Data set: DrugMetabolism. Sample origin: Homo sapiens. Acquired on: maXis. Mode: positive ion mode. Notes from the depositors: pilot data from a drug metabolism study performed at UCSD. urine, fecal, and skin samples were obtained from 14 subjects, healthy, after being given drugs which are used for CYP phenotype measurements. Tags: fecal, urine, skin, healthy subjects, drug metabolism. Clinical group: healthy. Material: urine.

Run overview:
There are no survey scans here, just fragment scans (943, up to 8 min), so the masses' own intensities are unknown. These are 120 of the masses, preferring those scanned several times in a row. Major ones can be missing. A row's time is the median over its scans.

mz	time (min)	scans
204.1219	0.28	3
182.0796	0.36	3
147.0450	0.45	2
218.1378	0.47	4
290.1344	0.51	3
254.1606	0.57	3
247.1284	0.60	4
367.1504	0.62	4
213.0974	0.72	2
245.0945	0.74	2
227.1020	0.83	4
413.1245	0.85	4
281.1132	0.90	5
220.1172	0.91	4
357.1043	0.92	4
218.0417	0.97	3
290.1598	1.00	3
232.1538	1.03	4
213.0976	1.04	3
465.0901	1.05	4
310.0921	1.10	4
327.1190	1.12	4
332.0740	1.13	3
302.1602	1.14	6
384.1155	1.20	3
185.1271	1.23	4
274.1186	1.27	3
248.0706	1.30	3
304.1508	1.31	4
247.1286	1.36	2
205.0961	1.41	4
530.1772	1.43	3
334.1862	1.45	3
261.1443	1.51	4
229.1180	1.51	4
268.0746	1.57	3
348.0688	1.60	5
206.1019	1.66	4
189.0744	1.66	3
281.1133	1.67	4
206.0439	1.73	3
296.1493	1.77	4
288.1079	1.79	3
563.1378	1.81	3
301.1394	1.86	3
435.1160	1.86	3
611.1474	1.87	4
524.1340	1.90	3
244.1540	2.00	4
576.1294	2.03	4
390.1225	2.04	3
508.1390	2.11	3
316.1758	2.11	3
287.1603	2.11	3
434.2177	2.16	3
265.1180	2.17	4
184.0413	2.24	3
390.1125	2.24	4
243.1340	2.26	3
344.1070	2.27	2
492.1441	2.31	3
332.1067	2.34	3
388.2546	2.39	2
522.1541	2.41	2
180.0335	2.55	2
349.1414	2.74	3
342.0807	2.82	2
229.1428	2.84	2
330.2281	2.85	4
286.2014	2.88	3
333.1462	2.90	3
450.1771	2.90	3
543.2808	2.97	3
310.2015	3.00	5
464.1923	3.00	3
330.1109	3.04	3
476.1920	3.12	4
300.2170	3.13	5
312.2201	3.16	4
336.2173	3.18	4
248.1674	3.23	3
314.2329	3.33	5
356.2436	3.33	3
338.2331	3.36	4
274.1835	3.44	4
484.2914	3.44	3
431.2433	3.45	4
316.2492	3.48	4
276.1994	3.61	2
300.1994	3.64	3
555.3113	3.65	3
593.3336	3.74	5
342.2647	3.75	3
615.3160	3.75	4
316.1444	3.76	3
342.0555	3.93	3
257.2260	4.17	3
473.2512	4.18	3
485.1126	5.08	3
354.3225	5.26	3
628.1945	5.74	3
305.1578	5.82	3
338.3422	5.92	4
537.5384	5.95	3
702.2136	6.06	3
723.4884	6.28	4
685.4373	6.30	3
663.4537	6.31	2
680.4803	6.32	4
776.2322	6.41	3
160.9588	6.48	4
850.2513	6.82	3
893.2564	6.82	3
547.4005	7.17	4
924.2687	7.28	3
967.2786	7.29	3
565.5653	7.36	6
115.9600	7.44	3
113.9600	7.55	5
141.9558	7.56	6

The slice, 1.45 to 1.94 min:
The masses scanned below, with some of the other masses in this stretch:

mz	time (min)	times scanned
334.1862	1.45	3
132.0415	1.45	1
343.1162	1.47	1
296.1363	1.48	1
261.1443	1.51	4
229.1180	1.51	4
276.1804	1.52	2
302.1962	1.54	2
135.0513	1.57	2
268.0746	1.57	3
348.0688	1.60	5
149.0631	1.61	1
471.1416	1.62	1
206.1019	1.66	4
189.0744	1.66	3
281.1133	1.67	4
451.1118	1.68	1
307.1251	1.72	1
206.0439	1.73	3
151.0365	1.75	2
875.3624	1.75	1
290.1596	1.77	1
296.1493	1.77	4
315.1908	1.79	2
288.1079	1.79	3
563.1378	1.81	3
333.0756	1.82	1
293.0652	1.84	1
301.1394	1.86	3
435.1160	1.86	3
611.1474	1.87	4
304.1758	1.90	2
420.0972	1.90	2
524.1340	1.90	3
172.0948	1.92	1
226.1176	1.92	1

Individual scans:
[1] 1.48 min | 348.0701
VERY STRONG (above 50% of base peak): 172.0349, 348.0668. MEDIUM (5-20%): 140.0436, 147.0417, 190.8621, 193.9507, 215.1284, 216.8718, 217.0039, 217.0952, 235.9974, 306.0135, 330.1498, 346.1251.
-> Tentative composition C14H15NNaO8+. This ion alone may not settle the call.

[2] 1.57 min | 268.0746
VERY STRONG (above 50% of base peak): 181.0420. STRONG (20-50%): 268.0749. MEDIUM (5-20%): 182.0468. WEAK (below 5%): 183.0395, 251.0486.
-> Likely COc1ccc2nc(SCC(N)C(=O)O)[nH]c2c1 (C11H13N3O3S, [M+H]+). (p = 0.71).
Candidates for C11H13N3O3S [M+H]+, with the chance of each: COc1ccc2nc(SCC(N)C(=O)O)[nH]c2c1: 0.71; not listed: 0.29
Peak assignments: m/z 268.0749 C11H14N3O3S+ (precursor); m/z 181.0420 C8H9N2OS+ loss of C3H5NO2

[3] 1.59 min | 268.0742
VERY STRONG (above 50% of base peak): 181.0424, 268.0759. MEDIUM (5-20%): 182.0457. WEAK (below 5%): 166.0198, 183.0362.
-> Likely COc1ccc2nc(SCC(N)C(=O)O)[nH]c2c1 (C11H13N3O3S, [M+H]+). (p = 0.71).
Candidates for C11H13N3O3S [M+H]+, with the chance of each: COc1ccc2nc(SCC(N)C(=O)O)[nH]c2c1: 0.71; not listed: 0.29
Peak assignments: m/z 268.0759 C11H14N3O3S+ (precursor); m/z 181.0424 C8H9N2OS+ loss of C3H5NO2

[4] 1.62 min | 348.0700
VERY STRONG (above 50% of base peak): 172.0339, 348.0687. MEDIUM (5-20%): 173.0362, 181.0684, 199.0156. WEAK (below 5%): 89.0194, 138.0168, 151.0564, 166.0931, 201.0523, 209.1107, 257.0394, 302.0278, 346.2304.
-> No formula scored well. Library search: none.

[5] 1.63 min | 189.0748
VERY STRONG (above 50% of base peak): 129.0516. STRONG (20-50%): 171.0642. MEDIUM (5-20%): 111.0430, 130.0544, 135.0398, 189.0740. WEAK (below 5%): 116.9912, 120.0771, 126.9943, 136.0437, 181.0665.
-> Tentative composition C8H13O5+. This ion alone may not settle the call. Some main peaks are unassigned, so the spectrum may be mixed.

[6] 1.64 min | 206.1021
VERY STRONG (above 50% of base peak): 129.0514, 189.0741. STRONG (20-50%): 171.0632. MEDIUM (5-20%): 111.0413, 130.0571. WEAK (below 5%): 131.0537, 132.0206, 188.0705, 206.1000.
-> Likely formula C8H12O5 ([M+NH4]+, ion C8H16NO5+). Some main peaks are unassigned, so the spectrum may be mixed.

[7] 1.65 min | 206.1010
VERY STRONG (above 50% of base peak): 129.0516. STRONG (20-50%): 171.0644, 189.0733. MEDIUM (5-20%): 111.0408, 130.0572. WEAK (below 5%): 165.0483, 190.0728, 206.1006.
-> Likely formula C8H12O5 ([M+NH4]+, ion C8H16NO5+). Some main peaks are unassigned, so the spectrum may be mixed.

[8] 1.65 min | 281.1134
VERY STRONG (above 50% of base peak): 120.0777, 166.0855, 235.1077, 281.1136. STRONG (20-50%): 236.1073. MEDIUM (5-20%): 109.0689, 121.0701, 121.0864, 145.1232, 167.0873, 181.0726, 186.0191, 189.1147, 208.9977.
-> [M+H]+ of C13H16N2O5; best candidate, uncertain: beta-aspartyl-phenylalanine, NC(CC(=O)NC(Cc1ccccc1)C(=O)O)C(=O)O. A better scan would help confirm this. (p = 0.57).
Candidates for C13H16N2O5 [M+H]+, with the chance of each: beta-aspartyl-phenylalanine, NC(CC(=O)NC(Cc1ccccc1)C(=O)O)C(=O)O: 0.57; Asp-Phe, NC(CC(=O)O)C(=O)NC(Cc1ccccc1)C(=O)O: 0.05; not listed: 0.38
Peak assignments: m/z 281.1136 C13H17N2O5+ (precursor); m/z 235.1077 C12H15N2O3+ loss of CH2O2; m/z 189.1147 C12H15NO+•; m/z 166.0855 C9H12NO2+; m/z 121.0864 C5H13O3+

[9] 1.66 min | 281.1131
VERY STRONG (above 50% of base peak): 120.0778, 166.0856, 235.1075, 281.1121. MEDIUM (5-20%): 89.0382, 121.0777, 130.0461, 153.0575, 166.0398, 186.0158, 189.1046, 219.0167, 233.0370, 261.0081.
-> [M+H]+ of C13H16N2O5; best candidate, uncertain: beta-aspartyl-phenylalanine, NC(CC(=O)NC(Cc1ccccc1)C(=O)O)C(=O)O. (p = 0.54).
Candidates for C13H16N2O5 [M+H]+, with the chance of each: beta-aspartyl-phenylalanine, NC(CC(=O)NC(Cc1ccccc1)C(=O)O)C(=O)O: 0.54; Asp-Phe, NC(CC(=O)O)C(=O)NC(Cc1ccccc1)C(=O)O: 0.05; not listed: 0.41
Peak assignments: m/z 281.1121 C13H17N2O5+ (precursor); m/z 235.1075 C12H15N2O3+ loss of CH2O2; m/z 166.0856 C9H12NO2+; m/z 89.0382 C7H5+

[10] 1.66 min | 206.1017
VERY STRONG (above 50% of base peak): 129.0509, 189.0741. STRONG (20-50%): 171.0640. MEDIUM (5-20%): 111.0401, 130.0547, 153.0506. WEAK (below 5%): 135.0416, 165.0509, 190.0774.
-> Likely formula C8H12O5 ([M+NH4]+, ion C8H16NO5+). (p = 0.86).
Candidates for C8H12O5 [M+NH4]+, with the chance of each: 2-[(2S,5R)-5-(carboxymethyl)oxolan-2-yl]acetic acid, O=C(O)CC1CCC(CC(=O)O)O1: 0.21; Isosorbide-2-acetate, CC(=O)OC1COC2C(O)COC12: 0.04; not listed: 0.75
Peak assignments: m/z 189.0741 C8H13O5+ loss of NH3; m/z 171.0640 C8H11O4+ loss of H2O + NH3

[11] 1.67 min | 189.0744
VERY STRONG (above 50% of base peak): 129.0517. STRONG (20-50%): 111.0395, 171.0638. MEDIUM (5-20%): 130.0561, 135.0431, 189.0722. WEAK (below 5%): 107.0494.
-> Neutral losses: H2O to 171.0638, 3 H2O to 135.0431. No formula scored well. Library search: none.

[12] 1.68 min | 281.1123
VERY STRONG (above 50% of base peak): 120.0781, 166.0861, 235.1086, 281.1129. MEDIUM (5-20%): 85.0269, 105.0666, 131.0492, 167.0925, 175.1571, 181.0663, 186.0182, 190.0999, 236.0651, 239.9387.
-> Likely formula C13H16N2O5 ([M+H]+, ion C13H17N2O5+). (p = 0.89). Class: Carboxylic acids and derivatives. A better scan would help confirm this.
Candidates for C13H16N2O5 [M+H]+, with the chance of each: Asp-Phe, NC(CC(=O)O)C(=O)NC(Cc1ccccc1)C(=O)O: 0.16; not listed: 0.84
Peak assignments: m/z 281.1129 C13H17N2O5+ (precursor); m/z 166.0861 C9H12NO2+; m/z 131.0492 C9H7O+

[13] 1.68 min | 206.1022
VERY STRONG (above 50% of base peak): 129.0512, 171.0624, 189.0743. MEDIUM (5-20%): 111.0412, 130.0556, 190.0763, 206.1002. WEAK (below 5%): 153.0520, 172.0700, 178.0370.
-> Likely formula C8H12O5 ([M+NH4]+, ion C8H16NO5+).

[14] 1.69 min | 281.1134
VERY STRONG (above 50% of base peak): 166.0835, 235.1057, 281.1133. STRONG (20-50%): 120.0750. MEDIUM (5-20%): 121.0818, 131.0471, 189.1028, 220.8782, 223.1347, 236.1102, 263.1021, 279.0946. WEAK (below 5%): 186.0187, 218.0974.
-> Likely formula C13H16N2O5 ([M+H]+, ion C13H17N2O5+).

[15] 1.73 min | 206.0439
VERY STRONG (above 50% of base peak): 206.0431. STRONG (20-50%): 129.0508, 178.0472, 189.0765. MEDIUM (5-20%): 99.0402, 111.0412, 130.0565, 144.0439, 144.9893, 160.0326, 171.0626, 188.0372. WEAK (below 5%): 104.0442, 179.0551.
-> Ion formula C10H8NO4+; adduct and structure open. A better scan would help confirm this.

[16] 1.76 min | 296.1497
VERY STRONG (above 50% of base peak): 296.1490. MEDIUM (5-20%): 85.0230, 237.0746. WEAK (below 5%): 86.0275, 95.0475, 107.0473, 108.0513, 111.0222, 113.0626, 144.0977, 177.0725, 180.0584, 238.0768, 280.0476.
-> Tentative composition C15H22NO5+. A better scan would help confirm this.

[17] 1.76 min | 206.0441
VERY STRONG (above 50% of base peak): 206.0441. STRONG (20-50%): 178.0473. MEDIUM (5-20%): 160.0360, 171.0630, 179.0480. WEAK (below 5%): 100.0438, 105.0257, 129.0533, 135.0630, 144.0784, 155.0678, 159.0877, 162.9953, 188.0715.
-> Ion formula C10H8NO4+; adduct and structure open. A better scan would help confirm this.

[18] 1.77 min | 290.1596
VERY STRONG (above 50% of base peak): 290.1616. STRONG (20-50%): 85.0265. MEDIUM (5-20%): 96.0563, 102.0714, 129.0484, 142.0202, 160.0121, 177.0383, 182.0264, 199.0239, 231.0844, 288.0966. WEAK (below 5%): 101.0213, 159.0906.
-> Neutral losses: C3H9N to 231.0844. Low-mass fragments fit 159.0906 C10H11N2+. Often a marker: 159.0906 (tryptophan immonium); isomers are possible. No formula scored well. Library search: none.

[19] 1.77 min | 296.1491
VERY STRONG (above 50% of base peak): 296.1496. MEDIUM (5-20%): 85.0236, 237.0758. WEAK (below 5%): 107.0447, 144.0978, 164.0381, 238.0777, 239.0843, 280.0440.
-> Tentative composition C15H22NO5+.

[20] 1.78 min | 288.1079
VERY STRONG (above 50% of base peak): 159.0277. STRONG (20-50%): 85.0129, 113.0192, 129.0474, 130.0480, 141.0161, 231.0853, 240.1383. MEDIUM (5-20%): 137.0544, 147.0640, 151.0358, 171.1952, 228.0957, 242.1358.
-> [M+NH4]+ of C12H14O7; a weak lead is Phenyl glucuronide, O=C(O)C1OC(Oc2ccccc2)C(O)C(O)C1O or something close to it. Some main peaks are unassigned, so the spectrum may be mixed.

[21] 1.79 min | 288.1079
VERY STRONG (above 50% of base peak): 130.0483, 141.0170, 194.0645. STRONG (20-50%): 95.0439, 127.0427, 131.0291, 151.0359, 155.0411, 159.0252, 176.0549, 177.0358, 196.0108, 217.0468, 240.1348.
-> Tentative composition C12H18NO7+. Some main peaks are unassigned, so the spectrum may be mixed.

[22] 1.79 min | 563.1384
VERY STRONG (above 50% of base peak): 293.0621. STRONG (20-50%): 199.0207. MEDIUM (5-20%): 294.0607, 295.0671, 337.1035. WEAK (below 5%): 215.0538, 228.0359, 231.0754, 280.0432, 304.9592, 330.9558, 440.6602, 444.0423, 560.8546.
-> Appears at about the same time as scan 20, and together they fit one molecule, C12H14O7, as [M+NH4]+ there and [2M+Na]+ here. [2M+Na]+ of C12H14O7; a weak lead is Phenyl glucuronide, O=C(O)C1OC(Oc2ccccc2)C(O)C(O)C1O or something close to it. This ion alone may not settle the call. (p = 0.62).
Peak assignments: m/z 337.1035 C18H18NaO5+; m/z 293.0621 C12H14NaO7+; m/z 199.0207 C6H8NaO6+

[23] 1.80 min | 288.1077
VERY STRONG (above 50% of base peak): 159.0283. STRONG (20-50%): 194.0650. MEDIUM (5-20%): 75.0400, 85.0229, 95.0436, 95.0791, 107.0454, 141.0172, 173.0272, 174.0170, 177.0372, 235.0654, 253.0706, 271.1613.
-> Tentative composition C12H18NO7+. (p = 0.88).
Peak assignments: m/z 253.0706 C12H13O6+ loss of H2O + NH3; m/z 194.0650 C6H12NO6+ loss of C6H6O; m/z 159.0283 C6H7O5+; m/z 141.0172 C6H5O4+

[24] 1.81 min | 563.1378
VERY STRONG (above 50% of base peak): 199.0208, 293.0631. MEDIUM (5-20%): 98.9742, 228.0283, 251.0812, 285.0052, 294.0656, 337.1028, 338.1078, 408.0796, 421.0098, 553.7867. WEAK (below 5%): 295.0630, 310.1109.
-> Appears at about the same time as scan 20, and together they fit one molecule, C12H14O7, as [M+NH4]+ there and [2M+Na]+ here. [2M+Na]+ of C12H14O7; a weak lead is Phenyl glucuronide, O=C(O)C1OC(Oc2ccccc2)C(O)C(O)C1O or something close to it. This ion alone may not settle the call. (p = 0.65).
Peak assignments: m/z 337.1028 C18H18NaO5+; m/z 295.0630 C8H16NaO10+; m/z 199.0208 C6H8NaO6+

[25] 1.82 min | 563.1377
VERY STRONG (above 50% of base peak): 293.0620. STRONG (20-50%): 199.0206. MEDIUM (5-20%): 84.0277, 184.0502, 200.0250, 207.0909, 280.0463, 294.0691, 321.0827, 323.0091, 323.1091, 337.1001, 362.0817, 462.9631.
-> Comes out with scan 20, and together they fit one molecule, C12H14O7, as [M+NH4]+ there and [2M+Na]+ here. [2M+Na]+ of C12H14O7; a weak lead is Phenyl glucuronide, O=C(O)C1OC(Oc2ccccc2)C(O)C(O)C1O or something close to it. This ion alone may not settle the call. (p = 0.65).
Peak assignments: m/z 323.1091 C14H20NaO7+; m/z 294.0691 C12H15NaO7+•; m/z 293.0620 C12H14NaO7+; m/z 199.0206 C6H8NaO6+

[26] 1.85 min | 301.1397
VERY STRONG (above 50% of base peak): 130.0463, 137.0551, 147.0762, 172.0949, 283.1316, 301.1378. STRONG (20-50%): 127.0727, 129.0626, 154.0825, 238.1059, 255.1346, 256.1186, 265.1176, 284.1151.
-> Neutral losses: 2 H2O to 265.1176, CH3NO to 256.1186, CH2O2 to 255.1346. No formula scored well. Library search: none.

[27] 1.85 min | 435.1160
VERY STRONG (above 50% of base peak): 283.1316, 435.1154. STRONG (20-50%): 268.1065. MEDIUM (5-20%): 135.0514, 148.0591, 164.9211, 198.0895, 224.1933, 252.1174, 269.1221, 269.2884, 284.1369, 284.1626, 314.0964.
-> Tentative composition C19H23N4O4S2+. A better scan would help confirm this. (p = 0.72).
Candidates for C19H22N4O4S2 [M+H]+, with the chance of each: COc1ccc2nc(-n3cc(C)c(=O)c(C)c3CSSCC(N)C(=O)O)[nH]c2c1: 0.25; not listed: 0.75
Peak assignments: m/z 435.1154 C19H23N4O4S2+ (precursor); m/z 284.1626 C18H22NO2+; m/z 268.1065 C15H14N3O2+; m/z 252.1174 C14H20O2S+•; m/z 148.0591 C5H10NO4+

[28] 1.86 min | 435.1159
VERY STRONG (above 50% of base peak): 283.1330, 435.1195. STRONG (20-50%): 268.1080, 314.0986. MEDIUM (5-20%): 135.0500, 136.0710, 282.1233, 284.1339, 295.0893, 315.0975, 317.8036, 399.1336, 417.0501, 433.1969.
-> Tentative formulas, best first: C19H23N4O4S2+, score 0.10. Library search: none.

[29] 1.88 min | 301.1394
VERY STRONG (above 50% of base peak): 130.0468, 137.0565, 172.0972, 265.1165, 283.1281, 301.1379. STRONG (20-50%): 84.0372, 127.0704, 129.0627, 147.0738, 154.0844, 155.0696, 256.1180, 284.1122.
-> Neutral losses: NH3 to 284.1122, H2O to 283.1281, 2 H2O to 265.1165, C5H7NO3 to 172.0972. No formula scored well. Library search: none.

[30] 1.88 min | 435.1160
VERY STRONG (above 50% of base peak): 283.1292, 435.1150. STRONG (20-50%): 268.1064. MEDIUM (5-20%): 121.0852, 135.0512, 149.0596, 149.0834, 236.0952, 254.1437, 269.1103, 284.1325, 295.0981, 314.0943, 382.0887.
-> Tentative composition C19H23N4O4S2+. A better scan would help confirm this.

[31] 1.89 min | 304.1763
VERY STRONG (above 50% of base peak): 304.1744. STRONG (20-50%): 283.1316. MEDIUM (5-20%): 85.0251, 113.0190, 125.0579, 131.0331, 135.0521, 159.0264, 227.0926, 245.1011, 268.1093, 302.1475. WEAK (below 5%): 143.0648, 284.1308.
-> Tentative composition C14H26NO6+. A better scan would help confirm this.

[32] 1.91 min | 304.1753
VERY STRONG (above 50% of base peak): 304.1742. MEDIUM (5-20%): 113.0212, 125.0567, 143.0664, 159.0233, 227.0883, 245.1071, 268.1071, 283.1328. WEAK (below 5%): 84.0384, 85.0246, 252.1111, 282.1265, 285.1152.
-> Ion formula C14H26NO6+; adduct and structure open. A better scan would help confirm this.

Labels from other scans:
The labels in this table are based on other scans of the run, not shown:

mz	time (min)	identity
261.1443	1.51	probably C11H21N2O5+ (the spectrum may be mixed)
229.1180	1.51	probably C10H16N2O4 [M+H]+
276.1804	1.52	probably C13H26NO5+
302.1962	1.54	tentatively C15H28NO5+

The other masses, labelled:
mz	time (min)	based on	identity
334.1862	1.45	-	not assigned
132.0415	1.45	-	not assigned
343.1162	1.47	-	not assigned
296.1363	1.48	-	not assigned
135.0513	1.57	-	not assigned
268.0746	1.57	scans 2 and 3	likely COc1ccc2nc(SCC(N)C(=O)O)[nH]c2c1, C11H13N3O3S [M+H]+
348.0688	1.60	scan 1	tentatively C14H15NNaO8+
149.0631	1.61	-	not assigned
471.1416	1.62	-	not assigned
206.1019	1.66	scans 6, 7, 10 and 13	probably C8H12O5 [M+NH4]+ (the spectrum may be mixed)
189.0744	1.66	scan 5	tentatively C8H13O5+ (the spectrum may be mixed)
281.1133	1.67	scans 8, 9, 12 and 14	tentatively beta-aspartyl-phenylalanine, C13H16N2O5 [M+H]+
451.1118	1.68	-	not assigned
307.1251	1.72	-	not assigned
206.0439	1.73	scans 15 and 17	probably C10H8NO4+
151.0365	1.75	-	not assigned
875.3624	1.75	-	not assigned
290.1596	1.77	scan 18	not assigned
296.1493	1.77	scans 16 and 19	tentatively C15H22NO5+
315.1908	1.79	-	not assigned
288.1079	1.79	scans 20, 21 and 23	tentatively Phenyl glucuronide or an isomer, C12H14O7 [M+NH4]+ (the spectrum may be mixed)
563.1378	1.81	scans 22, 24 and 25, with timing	probably [2M+Na]+ of the molecule that gives 288.1079 (tentatively Phenyl glucuronide or an isomer)
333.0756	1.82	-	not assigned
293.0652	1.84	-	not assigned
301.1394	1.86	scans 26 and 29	not assigned
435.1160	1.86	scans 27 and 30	tentatively C19H23N4O4S2+
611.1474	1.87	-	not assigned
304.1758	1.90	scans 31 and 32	tentatively C14H26NO6+
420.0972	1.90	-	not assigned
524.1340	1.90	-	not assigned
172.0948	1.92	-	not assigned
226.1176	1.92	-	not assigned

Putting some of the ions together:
- At 1.79 min, 2 masses probably come from one molecule, tentatively Phenyl glucuronide or an isomer (C12H14O7): 288.1079 [M+NH4]+ and 563.1378 [2M+Na]+.